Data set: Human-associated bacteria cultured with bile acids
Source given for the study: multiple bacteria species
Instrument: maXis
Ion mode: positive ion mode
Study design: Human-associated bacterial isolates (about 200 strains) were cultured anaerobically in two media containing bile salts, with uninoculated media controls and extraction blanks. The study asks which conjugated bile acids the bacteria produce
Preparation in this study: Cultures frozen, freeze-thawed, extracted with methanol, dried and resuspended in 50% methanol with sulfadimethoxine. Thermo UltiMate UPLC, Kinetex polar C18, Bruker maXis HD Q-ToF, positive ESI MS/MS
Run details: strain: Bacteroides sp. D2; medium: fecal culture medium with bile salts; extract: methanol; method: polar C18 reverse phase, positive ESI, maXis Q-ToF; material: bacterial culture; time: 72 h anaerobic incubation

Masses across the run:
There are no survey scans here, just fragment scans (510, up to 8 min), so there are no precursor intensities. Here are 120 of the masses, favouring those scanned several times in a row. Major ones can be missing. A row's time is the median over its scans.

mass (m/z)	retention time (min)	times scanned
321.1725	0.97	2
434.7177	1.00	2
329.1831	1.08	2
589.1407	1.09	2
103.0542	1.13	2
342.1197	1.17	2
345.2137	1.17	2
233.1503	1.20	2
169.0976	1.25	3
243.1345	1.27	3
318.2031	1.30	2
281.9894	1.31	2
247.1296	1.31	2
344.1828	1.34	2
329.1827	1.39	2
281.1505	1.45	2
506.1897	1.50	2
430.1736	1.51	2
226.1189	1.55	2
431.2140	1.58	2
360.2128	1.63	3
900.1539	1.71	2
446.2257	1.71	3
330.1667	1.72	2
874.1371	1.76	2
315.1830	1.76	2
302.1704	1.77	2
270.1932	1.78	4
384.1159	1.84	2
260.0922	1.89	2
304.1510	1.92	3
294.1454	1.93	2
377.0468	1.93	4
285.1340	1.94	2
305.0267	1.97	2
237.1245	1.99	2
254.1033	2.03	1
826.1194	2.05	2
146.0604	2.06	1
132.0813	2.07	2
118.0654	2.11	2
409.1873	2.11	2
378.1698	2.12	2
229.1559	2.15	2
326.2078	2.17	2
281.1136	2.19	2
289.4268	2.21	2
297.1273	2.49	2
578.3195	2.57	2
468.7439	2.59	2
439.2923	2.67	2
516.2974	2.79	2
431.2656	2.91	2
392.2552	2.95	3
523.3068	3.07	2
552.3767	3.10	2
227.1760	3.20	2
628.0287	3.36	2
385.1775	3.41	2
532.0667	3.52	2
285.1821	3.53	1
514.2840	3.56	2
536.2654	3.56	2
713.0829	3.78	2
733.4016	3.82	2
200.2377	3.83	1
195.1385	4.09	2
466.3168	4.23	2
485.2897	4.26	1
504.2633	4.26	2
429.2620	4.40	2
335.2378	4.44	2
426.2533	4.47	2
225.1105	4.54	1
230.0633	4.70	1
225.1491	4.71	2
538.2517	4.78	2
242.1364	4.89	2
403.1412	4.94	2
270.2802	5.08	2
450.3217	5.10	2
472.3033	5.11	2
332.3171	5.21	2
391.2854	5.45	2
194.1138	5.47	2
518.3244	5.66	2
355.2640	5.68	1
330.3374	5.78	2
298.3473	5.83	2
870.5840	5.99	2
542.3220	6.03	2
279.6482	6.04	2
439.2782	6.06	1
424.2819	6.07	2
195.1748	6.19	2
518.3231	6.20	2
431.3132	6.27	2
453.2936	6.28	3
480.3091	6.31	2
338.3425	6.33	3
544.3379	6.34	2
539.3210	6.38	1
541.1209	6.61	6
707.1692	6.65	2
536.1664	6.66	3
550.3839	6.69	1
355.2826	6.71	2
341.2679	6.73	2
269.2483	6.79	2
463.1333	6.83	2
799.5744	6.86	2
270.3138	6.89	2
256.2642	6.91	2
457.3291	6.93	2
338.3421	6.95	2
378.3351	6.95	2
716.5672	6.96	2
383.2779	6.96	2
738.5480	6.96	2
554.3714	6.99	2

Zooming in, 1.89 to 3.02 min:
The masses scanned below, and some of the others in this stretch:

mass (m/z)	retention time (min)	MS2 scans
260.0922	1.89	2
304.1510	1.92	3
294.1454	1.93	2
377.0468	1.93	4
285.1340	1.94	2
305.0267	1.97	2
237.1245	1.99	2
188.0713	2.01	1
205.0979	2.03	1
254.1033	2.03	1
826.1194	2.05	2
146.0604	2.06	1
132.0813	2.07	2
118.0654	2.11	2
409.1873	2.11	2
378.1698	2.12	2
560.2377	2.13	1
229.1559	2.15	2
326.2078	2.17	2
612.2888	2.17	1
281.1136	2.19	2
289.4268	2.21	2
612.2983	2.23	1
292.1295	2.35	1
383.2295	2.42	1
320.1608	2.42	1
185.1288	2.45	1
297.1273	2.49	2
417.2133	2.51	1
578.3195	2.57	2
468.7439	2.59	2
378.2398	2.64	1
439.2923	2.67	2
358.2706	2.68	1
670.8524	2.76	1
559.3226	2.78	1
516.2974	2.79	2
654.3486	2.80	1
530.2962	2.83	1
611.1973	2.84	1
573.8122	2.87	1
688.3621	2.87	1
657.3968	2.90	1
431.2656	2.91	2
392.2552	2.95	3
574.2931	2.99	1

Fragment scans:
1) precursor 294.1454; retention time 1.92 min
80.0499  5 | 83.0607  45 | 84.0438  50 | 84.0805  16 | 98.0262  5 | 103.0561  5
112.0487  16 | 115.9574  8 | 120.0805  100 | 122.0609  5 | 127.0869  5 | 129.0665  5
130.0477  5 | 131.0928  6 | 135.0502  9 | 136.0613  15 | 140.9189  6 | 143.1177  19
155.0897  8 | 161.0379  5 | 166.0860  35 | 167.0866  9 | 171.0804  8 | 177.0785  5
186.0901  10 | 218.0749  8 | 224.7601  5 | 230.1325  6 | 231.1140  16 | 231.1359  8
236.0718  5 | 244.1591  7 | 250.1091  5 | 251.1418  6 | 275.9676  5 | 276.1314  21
Ion formula C14H20N3O4+; adduct and structure open. Confidence 0.99. Class: Carboxylic acids and derivatives.
Peaks: 250.1091 C13H16NO4+ (loss of CH4N2) | 231.1140 C13H15N2O2+ (loss of CH5NO2) | 171.0804 C12H11O+ | 166.0860 C9H12NO2+ | 143.1177 C7H15N2O+ | 136.0613 C4H10NO4+ | 129.0665 C5H9N2O2+ | 127.0869 C6H11N2O+ | 122.0609 C7H8NO+ | 120.0805 C8H10N+ | 84.0805 C5H10N+ | 84.0438 C4H6NO+ | 83.0607 C4H7N2+ | 80.0499 C5H6N+

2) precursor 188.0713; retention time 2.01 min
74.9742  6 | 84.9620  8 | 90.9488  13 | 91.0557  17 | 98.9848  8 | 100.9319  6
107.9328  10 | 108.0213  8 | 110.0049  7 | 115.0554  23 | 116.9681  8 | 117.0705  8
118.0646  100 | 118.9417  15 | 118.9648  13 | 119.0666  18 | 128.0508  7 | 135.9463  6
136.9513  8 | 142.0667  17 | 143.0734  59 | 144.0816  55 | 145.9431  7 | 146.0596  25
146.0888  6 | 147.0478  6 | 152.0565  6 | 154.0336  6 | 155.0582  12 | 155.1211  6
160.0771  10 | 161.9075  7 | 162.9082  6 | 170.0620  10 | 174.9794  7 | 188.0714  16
Ion formula C11H10NO2+; adduct and structure open. Confidence 1.00.
Peaks: 188.0714 C11H10NO2+ precursor | 146.0596 C9H8NO+ (loss of C2H2O) | 144.0816 C10H10N+ (loss of CO2) | 143.0734 C10H9N+• | 118.0646 C8H8N+ (loss of C3H2O2) | 117.0705 C9H9+ (loss of C2HNO2) | 115.0554 C9H7+ (loss of C2H3NO2)

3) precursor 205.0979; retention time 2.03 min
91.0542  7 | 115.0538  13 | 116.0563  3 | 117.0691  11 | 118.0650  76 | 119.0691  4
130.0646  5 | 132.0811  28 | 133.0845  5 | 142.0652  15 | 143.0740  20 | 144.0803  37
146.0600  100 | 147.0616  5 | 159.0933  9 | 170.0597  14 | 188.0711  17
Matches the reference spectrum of Tryptophan. Formula C11H12N2O2, ion [M+H]+, structure NC(Cc1c[nH]c2ccccc12)C(=O)O. Compound class: Organoheterocyclic compounds / Indoles and derivatives.
Peaks: 188.0711 C11H10NO2+ (loss of NH3) | 170.0597 C11H8NO+ (loss of H2O + NH3) | 146.0600 C9H8NO+ (loss of C2H5NO) | 144.0803 C10H10N+ (loss of CH3NO2) | 143.0740 C10H9N+• | 142.0652 C10H8N+ (loss of CH5NO2) | 132.0811 C9H10N+ from *Cc1c[nH]c2ccccc12 | 130.0646 C9H8N+ indolylmethyl (quinolinium) | 118.0650 C8H8N+ from *c1c[nH]c2ccccc12 | 117.0691 C9H9+ (loss of C2H4N2O2) | 115.0538 C9H7+ (loss of C2H6N2O2) | 91.0542 C7H7+

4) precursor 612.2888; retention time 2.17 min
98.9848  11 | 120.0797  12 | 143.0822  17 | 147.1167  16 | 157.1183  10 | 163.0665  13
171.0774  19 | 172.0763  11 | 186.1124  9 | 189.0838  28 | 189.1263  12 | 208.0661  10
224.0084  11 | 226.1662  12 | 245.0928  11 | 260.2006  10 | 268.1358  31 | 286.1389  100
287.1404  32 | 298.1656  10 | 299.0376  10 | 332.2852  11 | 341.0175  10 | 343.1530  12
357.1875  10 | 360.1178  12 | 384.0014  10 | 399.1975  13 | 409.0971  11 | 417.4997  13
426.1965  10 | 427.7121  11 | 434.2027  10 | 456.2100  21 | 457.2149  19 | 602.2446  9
Small ions: 147.1167 C11H15+. No formula scored well. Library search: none.

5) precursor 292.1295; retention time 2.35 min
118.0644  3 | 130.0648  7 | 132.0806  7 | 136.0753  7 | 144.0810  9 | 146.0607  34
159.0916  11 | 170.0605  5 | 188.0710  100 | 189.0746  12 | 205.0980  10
[M+H]+ of C14H17N3O4; a weak lead is NC(CO)C(=O)NC(Cc1c[nH]c2ccccc12)C(=O)O or something close to it. Confidence 0.68. Class: Carboxylic acids and derivatives.
Peaks: 205.0980 C11H13N2O2+ (loss of C3H5NO2) | 188.0710 C11H10NO2+ | 170.0605 C11H8NO+ | 159.0916 C10H11N2+ | 146.0607 C9H8NO+ | 144.0810 C10H10N+ | 136.0753 C8H10NO+ | 132.0806 C9H10N+ | 130.0648 C9H8N+

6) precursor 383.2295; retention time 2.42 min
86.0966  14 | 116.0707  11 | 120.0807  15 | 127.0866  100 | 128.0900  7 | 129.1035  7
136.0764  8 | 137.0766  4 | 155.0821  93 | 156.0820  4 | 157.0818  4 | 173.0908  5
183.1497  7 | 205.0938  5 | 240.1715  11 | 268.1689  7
Ion C18H31N4O5+, likely [M+H]+ of C18H30N4O5; structure open. Confidence 0.96. Class: Polypeptides.
Possible structures for C18H30N4O5 [M+H]+ (probability): CCC(C)C(NC(=O)C1CCCN1C(=O)CN)C(=O)N1CCCC1C(=O)O 18% | CC(C)CC(NC(=O)C1CCCN1C(=O)CN)C(=O)N1CCCC1C(=O)O (in silico) 8% | not listed 74%
Peaks: 240.1715 C12H22N3O2+ | 205.0938 C6H13N4O4+ | 183.1497 C10H19N2O+ | 156.0820 C11H10N+ | 155.0821 C7H11N2O2+ | 136.0764 C8H10NO+ | 129.1035 C6H13N2O+ | 127.0866 C6H11N2O+ | 120.0807 C8H10N+ | 116.0707 C5H10NO2+ | 86.0966 C5H12N+

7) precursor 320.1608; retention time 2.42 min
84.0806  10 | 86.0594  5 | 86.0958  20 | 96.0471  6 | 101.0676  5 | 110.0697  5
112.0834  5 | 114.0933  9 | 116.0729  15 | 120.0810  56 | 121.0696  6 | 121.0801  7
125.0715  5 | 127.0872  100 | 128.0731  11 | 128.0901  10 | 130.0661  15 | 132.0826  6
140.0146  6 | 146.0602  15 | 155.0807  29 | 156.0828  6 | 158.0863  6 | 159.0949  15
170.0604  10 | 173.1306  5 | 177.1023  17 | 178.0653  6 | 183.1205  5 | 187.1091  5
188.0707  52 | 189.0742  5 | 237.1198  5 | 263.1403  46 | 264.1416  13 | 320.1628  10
Ion C16H22N3O4+, likely [M+H]+ of C16H21N3O4; structure open. Confidence 0.96.
Possible structures for C16H21N3O4 [M+H]+ (probability): Gly-Phe-Pro, NCC(=O)NC(Cc1ccccc1)C(=O)N1CCCC1C(=O)O 11% | Gly-Pro-Phe, NCC(=O)N1CCCC1C(=O)NC(Cc1ccccc1)C(=O)O 5% | not listed 84%
Peaks: 320.1628 C16H22N3O4+ precursor | 263.1403 C14H19N2O3+ (loss of C2H3NO) | 188.0707 C11H10NO2+ | 187.1091 C8H15N2O3+ | 178.0653 C13H8N+ | 177.1023 C10H13N2O+ | 170.0604 C11H8NO+ | 155.0807 C7H11N2O2+ | 146.0602 C9H8NO+ | 130.0661 C9H8N+ | 127.0872 C6H11N2O+ | 125.0715 C6H9N2O+ | 120.0810 C8H10N+ | 86.0958 C5H12N+ | 86.0594 C4H8NO+ | 84.0806 C5H10N+

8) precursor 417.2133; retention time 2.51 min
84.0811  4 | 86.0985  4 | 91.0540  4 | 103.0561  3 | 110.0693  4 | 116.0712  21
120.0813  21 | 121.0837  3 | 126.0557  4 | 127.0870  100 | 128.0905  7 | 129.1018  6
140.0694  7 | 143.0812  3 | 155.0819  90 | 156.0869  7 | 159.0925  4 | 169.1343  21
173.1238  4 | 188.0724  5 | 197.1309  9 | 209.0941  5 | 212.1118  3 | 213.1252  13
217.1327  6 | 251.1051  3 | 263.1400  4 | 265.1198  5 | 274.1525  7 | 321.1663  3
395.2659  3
Ion C21H29N4O5+, likely [M+H]+ of C21H28N4O5; structure open. Confidence 0.95. Class: Polypeptides.
Possible structures for C21H28N4O5 [M+H]+ (probability): NCC(=O)N1CCCC1C(=O)NC(Cc1ccccc1)C(=O)N1CCCC1C(=O)O (in silico) 18% | not listed 82%
Peaks: 265.1198 C13H17N2O4+ | 263.1400 C14H19N2O3+ | 217.1327 C13H17N2O+ | 213.1252 C13H15N3+• | 169.1343 C9H17N2O+ | 159.0925 C10H11N2+ | 155.0819 C7H11N2O2+ | 129.1018 C6H13N2O+ | 127.0870 C6H11N2O+ | 120.0813 C8H10N+ | 116.0712 C5H10NO2+

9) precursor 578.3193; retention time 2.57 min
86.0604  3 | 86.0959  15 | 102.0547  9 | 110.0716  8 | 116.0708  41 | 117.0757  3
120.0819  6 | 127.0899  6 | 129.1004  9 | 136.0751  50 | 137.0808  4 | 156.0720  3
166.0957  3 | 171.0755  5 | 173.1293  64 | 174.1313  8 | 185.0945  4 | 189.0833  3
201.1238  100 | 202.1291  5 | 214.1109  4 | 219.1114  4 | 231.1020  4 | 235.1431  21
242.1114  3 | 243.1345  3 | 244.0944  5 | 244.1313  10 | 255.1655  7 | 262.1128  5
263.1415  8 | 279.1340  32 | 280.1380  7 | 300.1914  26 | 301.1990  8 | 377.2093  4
Ion C28H44N5O8+, likely [M+H]+ of C28H43N5O8; structure open. Confidence 0.94.
Peaks: 300.1914 C14H26N3O4+ | 279.1340 C14H19N2O4+ | 255.1655 C8H23N4O5+ | 201.1238 C9H17N2O3+ | 173.1293 C8H17N2O2+ | 136.0751 C8H10NO+ | 120.0819 C8H10N+ | 116.0708 C5H10NO2+ | 110.0716 C5H8N3+ | 102.0547 C4H8NO2+ | 86.0959 C5H12N+

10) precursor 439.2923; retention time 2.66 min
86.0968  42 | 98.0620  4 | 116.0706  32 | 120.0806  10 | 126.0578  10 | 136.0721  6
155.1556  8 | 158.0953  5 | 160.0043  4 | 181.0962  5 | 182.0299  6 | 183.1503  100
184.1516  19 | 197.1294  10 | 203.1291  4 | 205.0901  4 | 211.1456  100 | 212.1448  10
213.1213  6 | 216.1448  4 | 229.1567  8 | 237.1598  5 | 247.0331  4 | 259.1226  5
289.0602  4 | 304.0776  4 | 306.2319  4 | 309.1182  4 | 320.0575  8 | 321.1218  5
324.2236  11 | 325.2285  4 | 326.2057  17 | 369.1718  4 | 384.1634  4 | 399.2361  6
Ion C22H39N4O5+, likely [M+H]+ of C22H38N4O5; structure open. Confidence 0.94. Class: Polypeptides.
Possible structures for C22H38N4O5 [M+H]+ (probability): CC(C)CC(N)C(=O)N1CCCC1C(=O)NC(CC(C)C)C(=O)N1CCCC1C(=O)O (in silico) 7% | CCC(C)C(N)C(=O)N1CCCC1C(=O)NC(CC(C)C)C(=O)N1CCCC1C(=O)O (in silico) 4% | CCC(C)C(NC(=O)C1CCCN1C(=O)C(N)CC(C)C)C(=O)N1CCCC1C(=O)O (in silico) 3% | not listed 86%
Peaks: 326.2057 C16H28N3O4+ | 237.1598 C13H21N2O2+ | 212.1448 C15H18N+ | 211.1456 C11H19N2O2+ | 197.1294 C10H17N2O2+ | 183.1503 C10H19N2O+ | 181.0962 C9H13N2O2+ | 136.0721 C3H10N3O3+ | 120.0806 C8H10N+ | 116.0706 C5H10NO2+ | 86.0968 C5H12N+

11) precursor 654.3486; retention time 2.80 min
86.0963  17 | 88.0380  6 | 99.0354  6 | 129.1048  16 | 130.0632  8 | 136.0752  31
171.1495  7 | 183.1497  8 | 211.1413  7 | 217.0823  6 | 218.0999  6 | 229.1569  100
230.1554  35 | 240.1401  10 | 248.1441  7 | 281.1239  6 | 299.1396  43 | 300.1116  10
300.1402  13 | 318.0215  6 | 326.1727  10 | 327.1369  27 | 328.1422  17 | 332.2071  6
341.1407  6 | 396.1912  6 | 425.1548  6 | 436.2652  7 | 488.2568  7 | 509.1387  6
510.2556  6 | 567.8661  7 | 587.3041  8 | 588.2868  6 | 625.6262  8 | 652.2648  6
Best ion formula, uncertain: C34H48N5O8+. A better scan would help confirm this. Confidence 0.78.
Possible structures for C34H47N5O8 [M+H]+ (probability): CC(C)CC(NC(=O)C1CCCN1C(=O)C(NC(=O)C(Cc1ccc(O)cc1)NC(=O)C(N)Cc1ccc(O)cc1)C(C)C)C(=O)O 25% | not listed 75%
Peaks: 587.3041 C30H43N4O8+ (loss of C4H5N) | 510.2556 C23H36N5O8+ | 488.2568 C29H34N3O4+ | 396.1912 C22H26N3O4+ | 300.1116 C19H14N3O+ | 299.1396 C17H19N2O3+ | 248.1441 C18H18N+ | 240.1401 C16H18NO+ | 230.1554 C15H20NO+ | 229.1569 C14H19N3+• | 217.0823 C8H13N2O5+ | 211.1413 C6H19N4O4+ | 183.1497 C10H19N2O+ | 171.1495 C9H19N2O+ | 136.0752 C8H10NO+ | 86.0963 C5H12N+

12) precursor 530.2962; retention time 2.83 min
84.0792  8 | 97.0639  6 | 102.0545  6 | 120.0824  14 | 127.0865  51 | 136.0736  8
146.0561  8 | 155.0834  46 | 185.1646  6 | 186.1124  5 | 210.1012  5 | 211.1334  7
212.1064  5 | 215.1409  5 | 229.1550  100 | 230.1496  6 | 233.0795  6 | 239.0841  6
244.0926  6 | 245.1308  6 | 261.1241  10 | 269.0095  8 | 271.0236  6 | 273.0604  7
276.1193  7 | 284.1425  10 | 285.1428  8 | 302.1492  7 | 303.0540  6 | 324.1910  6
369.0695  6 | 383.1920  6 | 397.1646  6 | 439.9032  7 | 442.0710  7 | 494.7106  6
Best ion formula, uncertain: C27H40N5O6+. A better scan would help confirm this. Confidence 0.78.
Possible structures for C27H39N5O6 [M+H]+ (probability): CCC(C)C(NC(=O)C1CCCN1C(=O)C(Cc1ccccc1)NC(=O)C1CCCN1C(=O)CN)C(=O)O 15% | CC(C)CC(NC(=O)C1CCCN1C(=O)C(Cc1ccccc1)NC(=O)C1CCCN1C(=O)CN)C(=O)O 7% | CCC(C)C(NC(=O)C1CCCN1C(=O)CNC(=O)C1CCCN1C(=O)C(N)Cc1ccccc1)C(=O)O 3% | not listed 75%
Peaks: 397.1646 C23H25O6+ | 383.1920 C17H27N4O6+ | 324.1910 C16H26N3O4+ | 302.1492 C16H20N3O3+ | 284.1425 C21H18N+ | 276.1193 C10H18N3O6+ | 273.0604 C12H9N4O4+ | 261.1241 C14H17N2O3+ | 244.0926 C9H14N3O5+ | 239.0841 C19H11+ | 230.1496 C10H20N3O3+ | 229.1550 C11H21N2O3+ | 212.1064 C14H14NO+ | 211.1334 C12H19O3+ | 186.1124 C9H16NO3+ | 185.1646 C10H21N2O+ | 146.0561 C4H8N3O3+ | 127.0865 C6H11N2O+ | 102.0545 C4H8NO2+

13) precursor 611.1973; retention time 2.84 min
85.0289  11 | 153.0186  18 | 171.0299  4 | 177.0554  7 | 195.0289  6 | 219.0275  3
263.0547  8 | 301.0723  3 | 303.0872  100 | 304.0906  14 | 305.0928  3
[M+H]+ of C28H34O15; a weak lead is Hesperidin, COc1ccc(C2CC(=O)c3c(O)cc(OC4OC(COC5OC(C)C(O)C(O)C5O)C(O)C(O)C4O)cc3O2)cc1O or something close to it. Confidence 0.52. Class: Flavonoids.
Peaks: 303.0872 C16H15O6+ | 263.0547 C13H11O6+ | 195.0289 C9H7O5+ | 177.0554 C10H9O3+ | 153.0186 C7H5O4+ | 85.0289 C4H5O2+

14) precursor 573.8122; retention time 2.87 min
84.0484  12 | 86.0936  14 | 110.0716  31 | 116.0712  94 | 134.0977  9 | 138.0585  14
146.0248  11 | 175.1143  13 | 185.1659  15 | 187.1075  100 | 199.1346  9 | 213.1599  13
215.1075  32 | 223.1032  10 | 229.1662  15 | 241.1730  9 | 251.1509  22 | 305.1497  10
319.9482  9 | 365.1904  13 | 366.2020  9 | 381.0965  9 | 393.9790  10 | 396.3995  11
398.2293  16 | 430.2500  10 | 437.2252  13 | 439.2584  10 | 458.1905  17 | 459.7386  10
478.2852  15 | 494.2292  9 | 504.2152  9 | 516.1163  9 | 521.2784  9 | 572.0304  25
Small ions: 134.0977 C9H12N+, 116.0712 C5H10NO2+. No formula scored well. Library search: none.

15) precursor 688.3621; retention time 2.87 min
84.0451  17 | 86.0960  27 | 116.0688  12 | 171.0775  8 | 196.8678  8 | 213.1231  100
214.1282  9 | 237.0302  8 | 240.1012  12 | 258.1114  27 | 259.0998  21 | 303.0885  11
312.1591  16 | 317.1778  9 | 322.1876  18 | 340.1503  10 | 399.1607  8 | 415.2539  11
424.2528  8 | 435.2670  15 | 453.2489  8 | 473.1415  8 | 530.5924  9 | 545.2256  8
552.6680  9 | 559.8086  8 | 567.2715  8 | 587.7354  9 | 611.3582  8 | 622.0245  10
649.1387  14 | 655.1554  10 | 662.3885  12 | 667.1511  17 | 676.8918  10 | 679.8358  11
Small ions: 86.0960 C5H12N+, 84.0451 C4H6NO+. No formula scored well. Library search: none.

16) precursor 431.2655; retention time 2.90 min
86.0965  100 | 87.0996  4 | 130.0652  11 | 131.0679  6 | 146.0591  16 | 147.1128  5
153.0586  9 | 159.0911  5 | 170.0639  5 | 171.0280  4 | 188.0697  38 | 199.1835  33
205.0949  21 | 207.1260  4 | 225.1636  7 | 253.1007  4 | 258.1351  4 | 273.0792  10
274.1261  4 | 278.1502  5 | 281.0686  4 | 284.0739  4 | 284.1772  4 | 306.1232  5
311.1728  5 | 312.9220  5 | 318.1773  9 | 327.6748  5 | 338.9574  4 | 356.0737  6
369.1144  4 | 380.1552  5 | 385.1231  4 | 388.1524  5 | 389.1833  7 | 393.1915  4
Best ion formula, uncertain: C23H35N4O4+. Confidence 0.78.
Peaks: 311.1728 C14H23N4O4+ | 278.1502 C14H20N3O3+ | 225.1636 C17H21+ | 159.0911 C10H11N2+ | 147.1128 C6H15N2O2+ | 130.0652 C9H8N+ | 86.0965 C5H12N+

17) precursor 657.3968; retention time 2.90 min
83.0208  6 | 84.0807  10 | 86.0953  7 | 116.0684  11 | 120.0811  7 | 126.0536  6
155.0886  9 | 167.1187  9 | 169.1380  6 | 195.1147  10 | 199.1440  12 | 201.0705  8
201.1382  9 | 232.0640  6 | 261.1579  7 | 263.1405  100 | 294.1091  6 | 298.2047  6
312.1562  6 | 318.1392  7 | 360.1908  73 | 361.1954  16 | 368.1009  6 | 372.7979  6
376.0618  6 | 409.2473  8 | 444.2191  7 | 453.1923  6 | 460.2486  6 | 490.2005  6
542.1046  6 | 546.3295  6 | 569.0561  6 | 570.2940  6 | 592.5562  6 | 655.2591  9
Best ion formula, uncertain: C34H53N6O7+. Confidence 0.61.
Possible structures (probability): CC(C)C(N)C(=O)NC(C(=O)NC(C(=O)N1CCCC1C(=O)N1CCCC1C(=O)NC(Cc1ccccc1)C(=O)O)C(C)C)C(C)C as [M+H]+ 20% | Apicidin D1, CCC(C)C1NC(=O)C(Cc2cn(OC)c3ccccc23)NC(=O)C(CCCCCC(=O)C(C)O)NC(=O)C2CCCCN2C1=O as [M+NH4]+ 4% | not listed 76%
Peaks: 570.2940 C29H40N5O7+ (loss of C5H13N) | 453.1923 C26H29O7+ | 318.1392 C11H20N5O6+ | 312.1562 C14H22N3O5+ | 294.1091 C13H16N3O5+ | 263.1405 C14H19N2O3+ | 201.1382 C13H17N2+ | 201.0705 C16H9+ | 199.1440 C10H19N2O2+ | 167.1187 C9H15N2O+ | 120.0811 C8H10N+ | 84.0807 C5H10N+

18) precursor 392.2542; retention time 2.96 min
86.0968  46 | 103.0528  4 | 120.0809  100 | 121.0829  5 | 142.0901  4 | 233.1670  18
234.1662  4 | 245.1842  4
Ion C21H34N3O4+, likely [M+H]+ of C21H33N3O4; structure open. A better scan would help confirm this. Confidence 0.76.
Possible structures for C21H33N3O4 [M+H]+ (probability): Leu-Phe-Leu, CC(C)CC(N)C(=O)NC(Cc1ccccc1)C(=O)NC(CC(C)C)C(=O)O 14% | Leu-Leu-Phe, CC(C)CC(N)C(=O)NC(CC(C)C)C(=O)NC(Cc1ccccc1)C(=O)O 6% | Ile-Phe-Leu, CCC(C)C(N)C(=O)NC(Cc1ccccc1)C(=O)NC(CC(C)C)C(=O)O 6% | Ile-Phe-Ile, CCC(C)C(N)C(=O)NC(Cc1ccccc1)C(=O)NC(C(=O)O)C(C)CC 5% | Leu-Phe-Ile, CCC(C)C(NC(=O)C(Cc1ccccc1)NC(=O)C(N)CC(C)C)C(=O)O 4% | not listed 65%
Peaks: 120.0809 C8H10N+ | 86.0968 C5H12N+

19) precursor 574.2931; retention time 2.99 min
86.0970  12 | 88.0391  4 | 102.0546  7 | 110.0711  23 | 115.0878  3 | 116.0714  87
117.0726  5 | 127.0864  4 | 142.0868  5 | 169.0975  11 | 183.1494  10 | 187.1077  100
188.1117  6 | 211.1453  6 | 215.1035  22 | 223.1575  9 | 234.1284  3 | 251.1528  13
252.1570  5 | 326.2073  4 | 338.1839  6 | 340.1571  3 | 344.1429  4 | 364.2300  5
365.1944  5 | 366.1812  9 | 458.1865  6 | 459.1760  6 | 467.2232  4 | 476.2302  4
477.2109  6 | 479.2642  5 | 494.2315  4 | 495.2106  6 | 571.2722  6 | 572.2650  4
Small ions: 142.0868 C7H12NO2+, 116.0714 C5H10NO2+, 102.0546 C4H8NO2+, 86.0970 C5H12N+. No formula scored well. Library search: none.

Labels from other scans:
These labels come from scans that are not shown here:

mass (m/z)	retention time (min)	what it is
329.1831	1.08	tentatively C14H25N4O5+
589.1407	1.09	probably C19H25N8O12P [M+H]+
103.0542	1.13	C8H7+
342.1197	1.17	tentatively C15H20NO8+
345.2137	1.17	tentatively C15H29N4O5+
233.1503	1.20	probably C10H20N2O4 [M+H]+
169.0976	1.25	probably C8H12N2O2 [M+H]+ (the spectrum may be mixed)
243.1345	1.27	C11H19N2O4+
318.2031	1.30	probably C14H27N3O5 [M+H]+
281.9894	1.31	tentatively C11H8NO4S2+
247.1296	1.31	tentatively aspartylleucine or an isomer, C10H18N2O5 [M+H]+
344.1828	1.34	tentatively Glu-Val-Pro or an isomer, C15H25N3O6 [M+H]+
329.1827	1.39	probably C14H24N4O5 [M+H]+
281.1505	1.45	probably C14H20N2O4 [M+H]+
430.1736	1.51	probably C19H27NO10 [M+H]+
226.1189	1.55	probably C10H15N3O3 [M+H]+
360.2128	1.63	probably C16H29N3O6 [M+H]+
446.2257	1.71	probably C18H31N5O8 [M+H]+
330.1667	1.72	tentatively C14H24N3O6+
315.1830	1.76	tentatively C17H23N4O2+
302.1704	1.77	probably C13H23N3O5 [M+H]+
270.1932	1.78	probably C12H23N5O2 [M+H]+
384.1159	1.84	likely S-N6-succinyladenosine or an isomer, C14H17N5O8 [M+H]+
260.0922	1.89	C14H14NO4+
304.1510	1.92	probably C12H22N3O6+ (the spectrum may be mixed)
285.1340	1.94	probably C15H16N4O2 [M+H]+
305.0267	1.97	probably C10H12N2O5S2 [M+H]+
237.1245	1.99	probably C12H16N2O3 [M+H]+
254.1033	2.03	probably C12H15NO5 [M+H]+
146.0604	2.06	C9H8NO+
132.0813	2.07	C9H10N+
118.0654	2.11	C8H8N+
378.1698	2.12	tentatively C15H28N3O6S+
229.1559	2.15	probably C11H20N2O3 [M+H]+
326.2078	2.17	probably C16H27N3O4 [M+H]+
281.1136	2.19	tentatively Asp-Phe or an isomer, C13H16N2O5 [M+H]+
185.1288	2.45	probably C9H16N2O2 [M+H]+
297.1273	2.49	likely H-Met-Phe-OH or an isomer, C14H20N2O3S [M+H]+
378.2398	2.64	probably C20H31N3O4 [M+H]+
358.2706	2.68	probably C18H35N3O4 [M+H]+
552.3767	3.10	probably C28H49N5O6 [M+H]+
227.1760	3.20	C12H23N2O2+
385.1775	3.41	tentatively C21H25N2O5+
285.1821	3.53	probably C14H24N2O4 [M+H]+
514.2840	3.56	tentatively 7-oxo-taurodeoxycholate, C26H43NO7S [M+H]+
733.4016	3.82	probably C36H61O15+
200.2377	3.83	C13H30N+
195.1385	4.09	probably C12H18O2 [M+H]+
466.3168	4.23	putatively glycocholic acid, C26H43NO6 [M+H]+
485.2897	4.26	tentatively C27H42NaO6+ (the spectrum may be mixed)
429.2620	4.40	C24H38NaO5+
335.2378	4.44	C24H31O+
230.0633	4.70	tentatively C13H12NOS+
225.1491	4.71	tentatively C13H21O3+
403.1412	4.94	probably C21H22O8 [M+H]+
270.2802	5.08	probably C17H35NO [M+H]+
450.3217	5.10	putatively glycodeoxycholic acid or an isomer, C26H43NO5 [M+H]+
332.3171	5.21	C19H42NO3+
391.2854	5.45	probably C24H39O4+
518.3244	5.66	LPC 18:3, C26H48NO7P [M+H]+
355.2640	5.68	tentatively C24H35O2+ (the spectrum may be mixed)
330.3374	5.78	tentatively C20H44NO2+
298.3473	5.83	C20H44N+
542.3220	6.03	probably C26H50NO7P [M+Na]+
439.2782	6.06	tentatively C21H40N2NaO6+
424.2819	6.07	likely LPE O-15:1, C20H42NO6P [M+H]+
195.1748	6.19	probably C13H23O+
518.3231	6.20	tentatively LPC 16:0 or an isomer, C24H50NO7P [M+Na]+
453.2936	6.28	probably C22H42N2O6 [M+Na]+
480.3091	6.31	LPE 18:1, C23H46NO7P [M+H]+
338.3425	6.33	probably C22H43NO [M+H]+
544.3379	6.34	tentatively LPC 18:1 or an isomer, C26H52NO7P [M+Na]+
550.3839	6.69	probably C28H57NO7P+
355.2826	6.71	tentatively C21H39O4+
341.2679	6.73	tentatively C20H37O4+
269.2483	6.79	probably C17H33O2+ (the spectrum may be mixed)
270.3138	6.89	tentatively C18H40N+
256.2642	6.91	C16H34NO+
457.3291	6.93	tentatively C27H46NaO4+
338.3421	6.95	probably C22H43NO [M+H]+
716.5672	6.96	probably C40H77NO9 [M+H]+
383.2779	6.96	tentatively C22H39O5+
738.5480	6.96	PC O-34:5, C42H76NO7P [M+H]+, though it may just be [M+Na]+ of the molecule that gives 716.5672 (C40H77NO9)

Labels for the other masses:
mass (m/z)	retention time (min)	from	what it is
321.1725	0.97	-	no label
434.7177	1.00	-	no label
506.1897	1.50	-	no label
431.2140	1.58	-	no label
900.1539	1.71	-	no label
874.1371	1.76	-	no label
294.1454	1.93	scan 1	C14H20N3O4+
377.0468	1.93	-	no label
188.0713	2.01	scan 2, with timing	probably [M+H-NH3]+ of the molecule that gives 205.0979 (putatively Tryptophan)
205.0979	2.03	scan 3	putatively Tryptophan, C11H12N2O2 [M+H]+
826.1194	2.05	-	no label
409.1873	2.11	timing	probably [2M+H]+ of the molecule that gives 205.0979 (putatively Tryptophan)
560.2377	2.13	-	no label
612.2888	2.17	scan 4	no label
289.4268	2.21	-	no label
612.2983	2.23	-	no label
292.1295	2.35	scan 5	tentatively NC(CO)C(=O)NC(Cc1c[nH]c2ccccc12)C(=O)O or an isomer, C14H17N3O4 [M+H]+
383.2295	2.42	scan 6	probably C18H30N4O5 [M+H]+
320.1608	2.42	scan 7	probably C16H21N3O4 [M+H]+
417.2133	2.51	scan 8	probably C21H28N4O5 [M+H]+
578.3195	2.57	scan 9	probably C28H43N5O8 [M+H]+
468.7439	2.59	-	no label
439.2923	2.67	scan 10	probably C22H38N4O5 [M+H]+
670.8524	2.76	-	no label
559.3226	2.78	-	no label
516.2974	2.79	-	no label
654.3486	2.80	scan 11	tentatively C34H48N5O8+
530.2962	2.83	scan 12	tentatively C27H40N5O6+
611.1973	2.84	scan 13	tentatively Hesperidin or an isomer, C28H34O15 [M+H]+
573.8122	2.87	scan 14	no label
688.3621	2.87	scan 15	no label
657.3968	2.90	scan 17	tentatively C34H53N6O7+
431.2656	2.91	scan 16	tentatively C23H35N4O4+
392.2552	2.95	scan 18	probably C21H33N3O4 [M+H]+
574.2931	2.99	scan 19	no label
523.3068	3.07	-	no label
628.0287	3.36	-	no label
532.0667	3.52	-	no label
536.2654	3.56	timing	probably [M+Na]+ of the molecule that gives 514.2840 (tentatively 7-oxo-taurodeoxycholate)
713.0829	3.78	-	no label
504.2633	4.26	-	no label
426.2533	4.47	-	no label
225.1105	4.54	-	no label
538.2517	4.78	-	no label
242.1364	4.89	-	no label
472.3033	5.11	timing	probably [M+Na]+ of the molecule that gives 450.3217 (putatively glycodeoxycholic acid or an isomer)
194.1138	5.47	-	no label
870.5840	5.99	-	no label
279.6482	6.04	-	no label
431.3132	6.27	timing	probably [M+H]+ of the molecule that gives 453.2936 (C22H42N2O6)
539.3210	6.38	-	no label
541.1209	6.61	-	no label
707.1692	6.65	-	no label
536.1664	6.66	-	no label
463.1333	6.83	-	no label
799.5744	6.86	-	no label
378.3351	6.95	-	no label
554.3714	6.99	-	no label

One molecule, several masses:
- At 2.03 min, 3 masses probably come from one molecule, putatively Tryptophan (C11H12N2O2): 205.0979 [M+H]+, 409.1873 [2M+H]+ and 188.0713 [M+H-NH3]+.
- At 3.56 min, 2 masses probably come from one molecule, tentatively 7-oxo-taurodeoxycholate (C26H43NO7S): 514.2840 [M+H]+ and 536.2654 [M+Na]+.
- At 5.10 min, 2 masses probably come from one molecule, putatively glycodeoxycholic acid or an isomer (C26H43NO5): 450.3217 [M+H]+ and 472.3033 [M+Na]+.
- At 6.28 min, 2 masses probably come from one molecule, C22H42N2O6: 453.2936 [M+Na]+ and 431.3132 [M+H]+.